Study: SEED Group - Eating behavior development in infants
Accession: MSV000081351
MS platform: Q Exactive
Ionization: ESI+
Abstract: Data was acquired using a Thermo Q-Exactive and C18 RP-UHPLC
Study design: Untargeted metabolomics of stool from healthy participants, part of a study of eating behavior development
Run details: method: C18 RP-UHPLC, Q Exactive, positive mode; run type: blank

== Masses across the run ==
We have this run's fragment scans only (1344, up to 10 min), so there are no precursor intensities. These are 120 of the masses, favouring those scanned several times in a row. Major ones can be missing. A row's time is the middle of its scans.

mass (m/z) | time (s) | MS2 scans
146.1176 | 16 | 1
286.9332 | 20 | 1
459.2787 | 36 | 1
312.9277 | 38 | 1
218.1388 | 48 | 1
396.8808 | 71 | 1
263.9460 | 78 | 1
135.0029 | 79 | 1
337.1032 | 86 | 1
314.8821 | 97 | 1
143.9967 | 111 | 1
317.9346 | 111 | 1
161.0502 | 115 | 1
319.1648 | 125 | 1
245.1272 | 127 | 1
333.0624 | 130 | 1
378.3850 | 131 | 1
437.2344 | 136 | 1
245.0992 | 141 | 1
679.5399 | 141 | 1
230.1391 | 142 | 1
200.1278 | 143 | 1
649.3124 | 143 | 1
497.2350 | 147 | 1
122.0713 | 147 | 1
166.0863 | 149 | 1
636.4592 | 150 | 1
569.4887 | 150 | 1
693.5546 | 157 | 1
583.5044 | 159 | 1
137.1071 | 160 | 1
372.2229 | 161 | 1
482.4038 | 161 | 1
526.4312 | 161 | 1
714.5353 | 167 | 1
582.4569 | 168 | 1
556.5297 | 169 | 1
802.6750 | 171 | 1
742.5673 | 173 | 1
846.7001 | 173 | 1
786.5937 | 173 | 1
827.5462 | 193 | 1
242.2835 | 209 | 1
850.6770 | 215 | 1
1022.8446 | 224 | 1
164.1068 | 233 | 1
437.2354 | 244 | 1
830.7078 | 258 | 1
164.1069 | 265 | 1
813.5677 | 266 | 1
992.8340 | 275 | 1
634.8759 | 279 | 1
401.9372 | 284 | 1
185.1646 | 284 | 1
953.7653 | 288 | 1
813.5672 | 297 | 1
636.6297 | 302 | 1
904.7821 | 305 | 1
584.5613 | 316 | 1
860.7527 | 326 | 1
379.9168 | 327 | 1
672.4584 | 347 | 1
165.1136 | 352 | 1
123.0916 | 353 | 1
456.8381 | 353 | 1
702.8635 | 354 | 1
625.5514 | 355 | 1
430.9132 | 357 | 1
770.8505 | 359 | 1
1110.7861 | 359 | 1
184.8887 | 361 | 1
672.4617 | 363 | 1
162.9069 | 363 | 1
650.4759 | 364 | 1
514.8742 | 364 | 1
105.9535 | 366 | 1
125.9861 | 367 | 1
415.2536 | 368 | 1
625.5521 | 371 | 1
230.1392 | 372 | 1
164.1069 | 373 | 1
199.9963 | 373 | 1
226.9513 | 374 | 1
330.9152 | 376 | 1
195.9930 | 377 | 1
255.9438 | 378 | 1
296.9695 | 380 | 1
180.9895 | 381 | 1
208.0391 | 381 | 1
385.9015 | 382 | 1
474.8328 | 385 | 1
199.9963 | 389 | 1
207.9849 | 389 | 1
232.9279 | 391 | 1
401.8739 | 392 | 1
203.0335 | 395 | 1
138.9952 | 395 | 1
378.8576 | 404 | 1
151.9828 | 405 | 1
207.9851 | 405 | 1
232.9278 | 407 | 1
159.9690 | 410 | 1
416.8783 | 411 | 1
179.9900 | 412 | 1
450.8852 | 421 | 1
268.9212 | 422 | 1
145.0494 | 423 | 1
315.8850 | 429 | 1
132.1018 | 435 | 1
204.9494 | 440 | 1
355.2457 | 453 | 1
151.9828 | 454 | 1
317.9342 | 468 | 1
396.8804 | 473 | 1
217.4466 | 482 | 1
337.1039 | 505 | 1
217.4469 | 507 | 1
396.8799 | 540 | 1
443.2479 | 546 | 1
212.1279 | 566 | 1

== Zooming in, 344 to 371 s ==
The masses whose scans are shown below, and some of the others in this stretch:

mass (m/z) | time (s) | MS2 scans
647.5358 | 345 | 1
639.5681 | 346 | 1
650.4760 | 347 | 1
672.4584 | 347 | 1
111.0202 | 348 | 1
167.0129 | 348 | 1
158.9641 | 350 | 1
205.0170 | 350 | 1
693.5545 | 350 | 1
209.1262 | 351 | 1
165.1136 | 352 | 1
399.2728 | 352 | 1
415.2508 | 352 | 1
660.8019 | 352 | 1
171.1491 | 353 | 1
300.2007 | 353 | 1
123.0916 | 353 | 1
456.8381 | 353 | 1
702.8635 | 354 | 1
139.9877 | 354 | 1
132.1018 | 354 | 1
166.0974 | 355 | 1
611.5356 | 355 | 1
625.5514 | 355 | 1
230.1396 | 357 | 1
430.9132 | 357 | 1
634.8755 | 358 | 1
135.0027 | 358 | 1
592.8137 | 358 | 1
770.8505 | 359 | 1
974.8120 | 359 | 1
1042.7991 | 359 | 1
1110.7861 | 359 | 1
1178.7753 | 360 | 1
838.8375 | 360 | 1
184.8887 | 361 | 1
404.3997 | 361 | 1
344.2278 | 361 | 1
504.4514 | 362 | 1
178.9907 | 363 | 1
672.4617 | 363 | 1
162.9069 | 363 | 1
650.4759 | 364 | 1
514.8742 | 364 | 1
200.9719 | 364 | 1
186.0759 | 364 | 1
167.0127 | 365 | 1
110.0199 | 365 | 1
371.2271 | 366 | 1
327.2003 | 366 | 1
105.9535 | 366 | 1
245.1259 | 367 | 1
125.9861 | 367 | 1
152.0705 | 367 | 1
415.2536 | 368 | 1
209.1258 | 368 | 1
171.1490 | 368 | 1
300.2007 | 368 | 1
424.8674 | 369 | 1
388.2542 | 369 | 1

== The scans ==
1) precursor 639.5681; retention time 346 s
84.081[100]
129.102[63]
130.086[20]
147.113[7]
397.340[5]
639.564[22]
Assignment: Ion C38H75N2O5+, likely [M+H]+ of C38H74N2O5; structure open. Confidence 0.85.
Possible structures for C38H74N2O5 [M+H]+ (probability):
0.06 CCCCCCCCCCCCCCCC(=O)OC(CCCCCCCCCCCCC)CC(=O)NC(CCCCN)C(=O)O (in silico)
0.04 NCCCCC(NC(=O)CCCCCCCCCCCCCCCCCCCCCCCCCCCCCCC(=O)O)C(=O)O (in silico)
0.90 other
Annotated peaks:
84.081 C5H10N+
129.102 C6H13N2O+
130.086 C6H12NO2+
147.113 C6H15N2O2+
639.564 C38H75N2O5+ precursor

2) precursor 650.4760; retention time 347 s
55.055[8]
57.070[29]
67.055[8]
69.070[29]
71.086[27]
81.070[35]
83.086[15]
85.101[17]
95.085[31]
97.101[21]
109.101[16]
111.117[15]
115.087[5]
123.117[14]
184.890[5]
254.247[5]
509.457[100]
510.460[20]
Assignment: Level 3: PE 29:0 | C34H68NO8P | [M+H]+. Sum composition; the individual chains are not resolved.
Annotated peaks:
55.055 C4H7+
57.070 C4H9+
67.055 C5H7+
69.070 C5H9+
71.086 C5H11+
81.070 C6H9+
83.086 C6H11+
85.101 C6H13+
95.085 C7H11+
97.101 C7H13+
109.101 C8H13+
111.117 C8H15+
123.117 C9H15+
254.247 C16H32NO+
509.457 C32H61O4+

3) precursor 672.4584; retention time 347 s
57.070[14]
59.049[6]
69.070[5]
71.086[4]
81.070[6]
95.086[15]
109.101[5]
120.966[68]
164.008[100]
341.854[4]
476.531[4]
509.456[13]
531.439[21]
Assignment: Comes out with scan 2, and the two masses fit one molecule, C34H68NO8P, as [M+H]+ there and [M+Na]+ here. [M+Na]+ of PE 29:0, C34H68NO8P. Confidence 0.95.
Annotated peaks:
57.070 C4H9+
59.049 C3H7O+
69.070 C5H9+
71.086 C5H11+
81.070 C6H9+
95.086 C7H11+
109.101 C8H13+
164.008 C2H8NNaO4P+
509.456 C32H61O4+
531.439 C32H60NaO4+

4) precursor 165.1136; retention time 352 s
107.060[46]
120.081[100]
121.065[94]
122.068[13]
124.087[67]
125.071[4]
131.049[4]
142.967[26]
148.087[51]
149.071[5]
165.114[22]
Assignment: Composition C8H13N4+; not identified further.

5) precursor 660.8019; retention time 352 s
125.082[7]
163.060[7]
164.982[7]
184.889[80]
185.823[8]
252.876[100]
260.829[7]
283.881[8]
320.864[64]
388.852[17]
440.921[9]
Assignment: Reads as inorganic or metal-containing ion. Confidence 0.80.

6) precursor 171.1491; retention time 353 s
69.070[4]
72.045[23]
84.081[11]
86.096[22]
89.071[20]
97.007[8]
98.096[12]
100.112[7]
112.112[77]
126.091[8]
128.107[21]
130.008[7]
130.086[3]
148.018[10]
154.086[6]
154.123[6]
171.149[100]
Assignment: Ion C9H19N2O+, likely [M+H]+ of C9H18N2O; structure open. Confidence 0.82.
Annotated peaks:
69.070 C5H9+
72.045 C3H6NO+ (C6H13N lost)
84.081 C5H10N+ (C4H9NO lost)
86.096 C5H12N+ (C4H7NO lost)
89.071 C3H9N2O+ (C6H10 lost)
98.096 C6H12N+ (C3H7NO lost)
100.112 C6H14N+ (C3H5NO lost)
112.112 C7H14N+ (C2H5NO lost)
126.091 C7H12NO+ (C2H7N lost)
128.107 C7H14NO+ (C2H5N lost)
154.123 C9H16NO+ (NH3 lost)
171.149 C9H19N2O+ precursor

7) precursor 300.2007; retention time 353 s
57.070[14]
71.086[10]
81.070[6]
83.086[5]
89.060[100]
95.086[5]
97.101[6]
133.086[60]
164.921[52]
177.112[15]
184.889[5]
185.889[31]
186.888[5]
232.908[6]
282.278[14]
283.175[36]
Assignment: C12H26O7, seen as [M+NH4]+; assigned to Hexaethylene glycol, OCCOCCOCCOCCOCCOCCO. Confidence 0.93.
Possible structures for C12H26O7 [M+NH4]+ (probability):
0.93 Hexaethylene glycol, OCCOCCOCCOCCOCCOCCO
0.07 other
Annotated peaks:
57.070 C4H9+
71.086 C5H11+
81.070 C6H9+
83.086 C6H11+
89.060 C4H9O2+
95.086 C7H11+
97.101 C7H13+
133.086 C6H13O3+
283.175 C12H27O7+ (NH3 lost)

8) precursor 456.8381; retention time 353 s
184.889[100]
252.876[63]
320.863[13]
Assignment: Reads as inorganic or metal-containing ion. Confidence 0.80.

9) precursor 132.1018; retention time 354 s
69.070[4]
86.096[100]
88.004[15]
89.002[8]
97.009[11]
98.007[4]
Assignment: Ion C6H14NO2+, likely [M+H]+ of C6H13NO2; structure open. Confidence 1.00.
Possible structures for C6H13NO2 [M+H]+ (probability):
0.12 Leucine, CC(C)CC(N)C(=O)O
0.06 Isoleucine, CCC(C)C(N)C(=O)O
0.04 Norleucine, CCCCC(N)C(=O)O
0.78 other
Annotated peaks:
69.070 C5H9+ (CH5NO2 lost)
86.096 C5H12N+ (CH2O2 lost)

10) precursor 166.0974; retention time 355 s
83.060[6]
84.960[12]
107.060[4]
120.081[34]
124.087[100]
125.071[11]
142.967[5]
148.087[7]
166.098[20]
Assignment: Ion C8H12N3O+, likely [M+H]+ of C8H11N3O; structure open. Confidence 0.85.
Annotated peaks:
83.060 C4H7N2+ (C4H5NO lost)
107.060 C6H7N2+ (C2H5NO lost)
124.087 C6H10N3+ (C2H2O lost)
125.071 C6H9N2O+ (C2H3N lost)
148.087 C8H10N3+ (H2O lost)
166.098 C8H12N3O+ precursor

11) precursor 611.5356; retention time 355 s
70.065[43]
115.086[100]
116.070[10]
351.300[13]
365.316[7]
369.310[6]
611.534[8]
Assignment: Level 3: related to the [M+H]+ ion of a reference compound, CCCCCCCCCCCCCCC(=O)OC(CCCCCCC)CCCCCCC(=O)NC(CCCN)C(=O)O, with +CH2 (+14.0157 Da). Likely C36H70N2O5, observed as [M+H]+. Most simply one more CH2 (methylated form or homolog), position undetermined. The formula is firmer than the structure.
Annotated peaks:
70.065 C4H8N+
115.086 C5H11N2O+
116.070 C5H10NO2+
351.300 C21H39N2O2+
365.316 C22H41N2O2+
369.310 C21H41N2O3+
611.534 C36H71N2O5+ precursor

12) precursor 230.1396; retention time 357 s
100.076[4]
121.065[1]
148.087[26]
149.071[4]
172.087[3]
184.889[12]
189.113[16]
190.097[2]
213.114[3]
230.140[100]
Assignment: Composition C12H16N5+; not identified further. Confidence 0.94.
Annotated peaks:
148.087 C8H10N3+ (C4H6N2 lost)
172.087 C10H10N3+ (C2H6N2 lost)
189.113 C10H13N4+ (C2H3N lost)
213.114 C12H13N4+ (NH3 lost)
230.140 C12H16N5+ precursor

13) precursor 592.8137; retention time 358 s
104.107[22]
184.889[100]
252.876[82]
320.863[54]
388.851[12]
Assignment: Reads as inorganic or metal-containing ion. Confidence 0.80.

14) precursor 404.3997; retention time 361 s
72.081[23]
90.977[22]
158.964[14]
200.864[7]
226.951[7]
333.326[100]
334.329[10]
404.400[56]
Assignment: Tentative formulas, best first: C26H50N3+, score 0.54. If C26H50N3+: fragments: 333.326 C22H41N2+, 72.081 C4H10N+. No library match.

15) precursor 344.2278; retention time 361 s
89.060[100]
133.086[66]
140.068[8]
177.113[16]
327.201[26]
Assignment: C14H30O8, seen as [M+NH4]+; assigned to heptaethylene glycol, OCCOCCOCCOCCOCCOCCOCCO. Confidence 0.96.
Possible structures for C14H30O8 [M+NH4]+ (probability):
0.96 heptaethylene glycol, OCCOCCOCCOCCOCCOCCOCCO
0.04 other
Annotated peaks:
89.060 C4H9O2+
133.086 C6H13O3+
177.113 C8H17O4+
327.201 C14H31O8+ (NH3 lost)

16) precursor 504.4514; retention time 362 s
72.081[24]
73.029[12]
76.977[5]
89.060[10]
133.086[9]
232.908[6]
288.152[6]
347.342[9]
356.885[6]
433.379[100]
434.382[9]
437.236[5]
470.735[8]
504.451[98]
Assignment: Low-mass fragments fit 133.086 C6H13O3+, 89.060 C4H9O2+, 73.029 C3H5O2+, 72.081 C4H10N+. Tentative formulas, best first: C31H58N3O2+, score 0.35. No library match.

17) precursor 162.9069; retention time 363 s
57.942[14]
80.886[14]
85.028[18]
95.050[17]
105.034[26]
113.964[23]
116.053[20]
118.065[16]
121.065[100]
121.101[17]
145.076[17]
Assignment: No confident formula. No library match.

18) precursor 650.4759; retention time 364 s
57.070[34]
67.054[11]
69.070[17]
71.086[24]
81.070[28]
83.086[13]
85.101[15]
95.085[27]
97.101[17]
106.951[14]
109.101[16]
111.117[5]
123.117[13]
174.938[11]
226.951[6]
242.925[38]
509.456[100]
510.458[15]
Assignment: Level 3: PE 29:0 | C34H68NO8P | [M+H]+.
Annotated peaks:
57.070 C4H9+
67.054 C5H7+
69.070 C5H9+
71.086 C5H11+
81.070 C6H9+
83.086 C6H11+
85.101 C6H13+
95.085 C7H11+
97.101 C7H13+
109.101 C8H13+
111.117 C8H15+
123.117 C9H15+
509.456 C32H61O4+

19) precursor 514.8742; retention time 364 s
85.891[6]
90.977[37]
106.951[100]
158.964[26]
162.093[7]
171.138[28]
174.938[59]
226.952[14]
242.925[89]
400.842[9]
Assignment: Reads as inorganic or metal-containing ion. Confidence 0.80.

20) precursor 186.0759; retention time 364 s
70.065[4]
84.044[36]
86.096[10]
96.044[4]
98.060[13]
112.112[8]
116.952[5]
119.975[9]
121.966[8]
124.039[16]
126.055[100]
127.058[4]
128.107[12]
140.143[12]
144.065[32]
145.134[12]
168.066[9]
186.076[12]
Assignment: Composition C8H12NO4+; not identified further. Confidence 1.00.
Possible structures (probability):
0.06 CC(=O)NC1C2OCC(O2)C(O)C1O as [M+H-H2O]+
0.05 N-acetylglucosamine, CC(=O)NC1C(O)OC(CO)C(O)C1O as [M+H-2H2O]+
0.03 CC(=O)NC1=CC(O)C(CO)OC1O as [M+H-H2O]+
0.86 other
Annotated peaks:
70.065 C4H8N+
84.044 C4H6NO+
86.096 C5H12N+ (C3O4 lost)
96.044 C5H6NO+ (C3H6O3 lost)
98.060 C5H8NO+ (C3H4O3 lost)
124.039 C6H6NO2+ (C2H6O2 lost)
126.055 C6H8NO2+ (C2H4O2 lost)
144.065 C6H10NO3+ (C2H2O lost)
168.066 C8H10NO3+ (H2O lost)
186.076 C8H12NO4+ precursor

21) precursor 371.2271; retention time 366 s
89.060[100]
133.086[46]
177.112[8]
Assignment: C16H34O9, seen as [M+H]+; assigned to Octaethylene glycol, OCCOCCOCCOCCOCCOCCOCCOCCO. Confidence 0.90.
Possible structures for C16H34O9 [M+H]+ (probability):
0.90 Octaethylene glycol, OCCOCCOCCOCCOCCOCCOCCOCCO
0.10 other
Annotated peaks:
89.060 C4H9O2+
133.086 C6H13O3+
177.112 C8H17O4+

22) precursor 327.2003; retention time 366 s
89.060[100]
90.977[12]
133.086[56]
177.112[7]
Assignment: C14H30O8, seen as [M+H]+; assigned to heptaethylene glycol, OCCOCCOCCOCCOCCOCCOCCO. Confidence 0.97.
Possible structures for C14H30O8 [M+H]+ (probability):
0.97 heptaethylene glycol, OCCOCCOCCOCCOCCOCCOCCO
0.03 other
Annotated peaks:
89.060 C4H9O2+
133.086 C6H13O3+
177.112 C8H17O4+

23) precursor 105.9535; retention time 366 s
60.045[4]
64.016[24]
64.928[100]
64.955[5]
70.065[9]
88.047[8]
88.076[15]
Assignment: No confident formula. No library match.

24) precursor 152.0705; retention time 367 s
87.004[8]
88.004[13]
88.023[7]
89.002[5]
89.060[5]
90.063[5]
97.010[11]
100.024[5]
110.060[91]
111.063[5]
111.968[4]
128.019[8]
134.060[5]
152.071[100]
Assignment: Likely Acetaminophen, CC(=O)Nc1ccc(O)cc1 (C8H9NO2, [M+H]+). Confidence 0.84.
Possible structures for C8H9NO2 [M+H]+ (probability):
0.84 Acetaminophen, CC(=O)Nc1ccc(O)cc1
0.16 other
Annotated peaks:
110.060 C6H8NO+ (C2H2O lost)
134.060 C8H8NO+ (H2O lost)
152.071 C8H10NO2+ precursor

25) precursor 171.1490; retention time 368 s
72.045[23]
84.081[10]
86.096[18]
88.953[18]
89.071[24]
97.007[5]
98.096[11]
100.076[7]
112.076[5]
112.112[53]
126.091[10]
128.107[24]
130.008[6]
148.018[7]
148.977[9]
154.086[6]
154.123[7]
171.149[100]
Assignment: Ion C9H19N2O+, likely [M+H]+ of C9H18N2O; structure open. Confidence 0.91.
Possible structures for C9H18N2O [M+H]+ (probability):
0.21 3-(cyclohexylamino)propanamide, NC(=O)CCNC1CCCCC1
0.79 other
Annotated peaks:
72.045 C3H6NO+ (C6H13N lost)
84.081 C5H10N+ (C4H9NO lost)
86.096 C5H12N+ (C4H7NO lost)
89.071 C3H9N2O+ (C6H10 lost)
98.096 C6H12N+ (C3H7NO lost)
100.076 C5H10NO+ (C4H9N lost)
112.076 C6H10NO+ (C3H9N lost)
112.112 C7H14N+ (C2H5NO lost)
126.091 C7H12NO+ (C2H7N lost)
128.107 C7H14NO+ (C2H5N lost)
154.123 C9H16NO+ (NH3 lost)
171.149 C9H19N2O+ precursor

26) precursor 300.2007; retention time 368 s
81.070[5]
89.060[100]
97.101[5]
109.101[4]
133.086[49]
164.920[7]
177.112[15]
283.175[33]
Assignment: C12H26O7, seen as [M+NH4]+; assigned to Hexaethylene glycol, OCCOCCOCCOCCOCCOCCO. Confidence 0.93.
Possible structures for C12H26O7 [M+NH4]+ (probability):
0.93 Hexaethylene glycol, OCCOCCOCCOCCOCCOCCO
0.07 other
Annotated peaks:
81.070 C6H9+
89.060 C4H9O2+
97.101 C7H13+
109.101 C8H13+
133.086 C6H13O3+
283.175 C12H27O7+ (NH3 lost)

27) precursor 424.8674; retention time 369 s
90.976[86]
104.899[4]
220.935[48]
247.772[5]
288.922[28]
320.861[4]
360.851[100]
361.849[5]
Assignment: Reads as inorganic or metal-containing ion. Confidence 0.80.

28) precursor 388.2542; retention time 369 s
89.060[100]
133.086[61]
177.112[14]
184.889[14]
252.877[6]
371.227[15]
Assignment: C16H34O9, seen as [M+NH4]+; assigned to Octaethylene glycol, OCCOCCOCCOCCOCCOCCOCCOCCO. Confidence 0.91.
Possible structures for C16H34O9 [M+NH4]+ (probability):
0.91 Octaethylene glycol, OCCOCCOCCOCCOCCOCCOCCOCCO
0.09 other
Annotated peaks:
89.060 C4H9O2+
133.086 C6H13O3+
177.112 C8H17O4+
371.227 C16H35O9+ (NH3 lost)

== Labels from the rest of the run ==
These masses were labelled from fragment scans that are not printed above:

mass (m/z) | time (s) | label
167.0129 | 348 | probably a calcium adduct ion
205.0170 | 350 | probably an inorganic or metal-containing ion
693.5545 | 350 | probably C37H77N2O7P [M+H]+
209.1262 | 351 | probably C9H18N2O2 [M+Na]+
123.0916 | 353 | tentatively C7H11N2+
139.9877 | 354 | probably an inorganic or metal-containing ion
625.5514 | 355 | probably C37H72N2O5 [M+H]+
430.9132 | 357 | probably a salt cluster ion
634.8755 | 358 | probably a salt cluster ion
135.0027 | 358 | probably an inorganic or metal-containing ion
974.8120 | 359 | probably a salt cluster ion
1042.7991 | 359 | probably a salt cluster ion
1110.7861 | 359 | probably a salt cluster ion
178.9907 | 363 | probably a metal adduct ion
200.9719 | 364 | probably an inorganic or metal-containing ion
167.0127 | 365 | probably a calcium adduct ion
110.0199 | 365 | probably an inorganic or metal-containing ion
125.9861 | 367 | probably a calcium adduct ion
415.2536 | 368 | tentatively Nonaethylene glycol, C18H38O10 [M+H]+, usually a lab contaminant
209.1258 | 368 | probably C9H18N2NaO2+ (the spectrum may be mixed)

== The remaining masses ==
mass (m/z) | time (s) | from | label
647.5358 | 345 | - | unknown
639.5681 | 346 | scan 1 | probably C38H74N2O5 [M+H]+
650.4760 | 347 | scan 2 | PE 29:0, C34H68NO8P [M+H]+
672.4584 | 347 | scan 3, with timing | probably [M+Na]+ of the molecule that gives 650.4760 (PE 29:0)
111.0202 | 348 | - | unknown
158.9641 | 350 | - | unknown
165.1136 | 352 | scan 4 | probably C8H13N4+
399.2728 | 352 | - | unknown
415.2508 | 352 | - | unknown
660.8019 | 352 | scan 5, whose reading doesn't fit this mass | unknown
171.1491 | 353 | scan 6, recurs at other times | probably C9H18N2O [M+H]+ (perhaps background, or a peak's tail)
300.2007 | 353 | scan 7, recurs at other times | Hexaethylene glycol, C12H26O7 [M+NH4]+, usually a lab contaminant (perhaps background, or a peak's tail)
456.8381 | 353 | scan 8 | probably an inorganic or metal-containing ion
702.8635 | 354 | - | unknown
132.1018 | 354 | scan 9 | probably C6H13NO2 [M+H]+
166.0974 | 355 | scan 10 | probably C8H11N3O [M+H]+
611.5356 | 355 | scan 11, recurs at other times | probably C36H70N2O5 [M+H]+ (perhaps background, or a peak's tail)
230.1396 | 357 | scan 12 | C12H16N5+
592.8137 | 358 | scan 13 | probably an inorganic or metal-containing ion
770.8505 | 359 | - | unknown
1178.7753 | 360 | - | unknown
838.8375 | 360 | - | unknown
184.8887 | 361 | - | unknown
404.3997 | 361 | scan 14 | unknown
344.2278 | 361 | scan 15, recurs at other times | heptaethylene glycol, C14H30O8 [M+NH4]+, usually a lab contaminant (perhaps background, or a peak's tail)
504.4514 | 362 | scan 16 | unknown
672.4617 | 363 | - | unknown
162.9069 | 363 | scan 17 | unknown
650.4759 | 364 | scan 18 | PE 29:0, C34H68NO8P [M+H]+
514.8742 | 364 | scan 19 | probably an inorganic or metal-containing ion
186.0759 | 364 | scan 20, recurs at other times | C8H12NO4+ (perhaps background, or a peak's tail)
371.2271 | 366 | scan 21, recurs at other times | Octaethylene glycol, C16H34O9 [M+H]+, usually a lab contaminant (perhaps background, or a peak's tail)
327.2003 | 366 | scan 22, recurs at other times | heptaethylene glycol, C14H30O8 [M+H]+, usually a lab contaminant (perhaps background, or a peak's tail)
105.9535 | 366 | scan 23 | unknown
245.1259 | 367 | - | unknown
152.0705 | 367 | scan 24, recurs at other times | likely Acetaminophen, C8H9NO2 [M+H]+ (perhaps background, or a peak's tail)
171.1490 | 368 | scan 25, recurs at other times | probably C9H18N2O [M+H]+ (perhaps background, or a peak's tail)
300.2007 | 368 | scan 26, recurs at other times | Hexaethylene glycol, C12H26O7 [M+NH4]+, usually a lab contaminant (perhaps background, or a peak's tail)
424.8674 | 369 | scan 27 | probably an inorganic or metal-containing ion
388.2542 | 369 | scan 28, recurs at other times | Octaethylene glycol, C16H34O9 [M+NH4]+, usually a lab contaminant (perhaps background, or a peak's tail)

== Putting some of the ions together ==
- At 347 s, 2 masses probably come from one molecule, PE 29:0 (C34H68NO8P): 650.4760 [M+H]+ and 672.4584 [M+Na]+.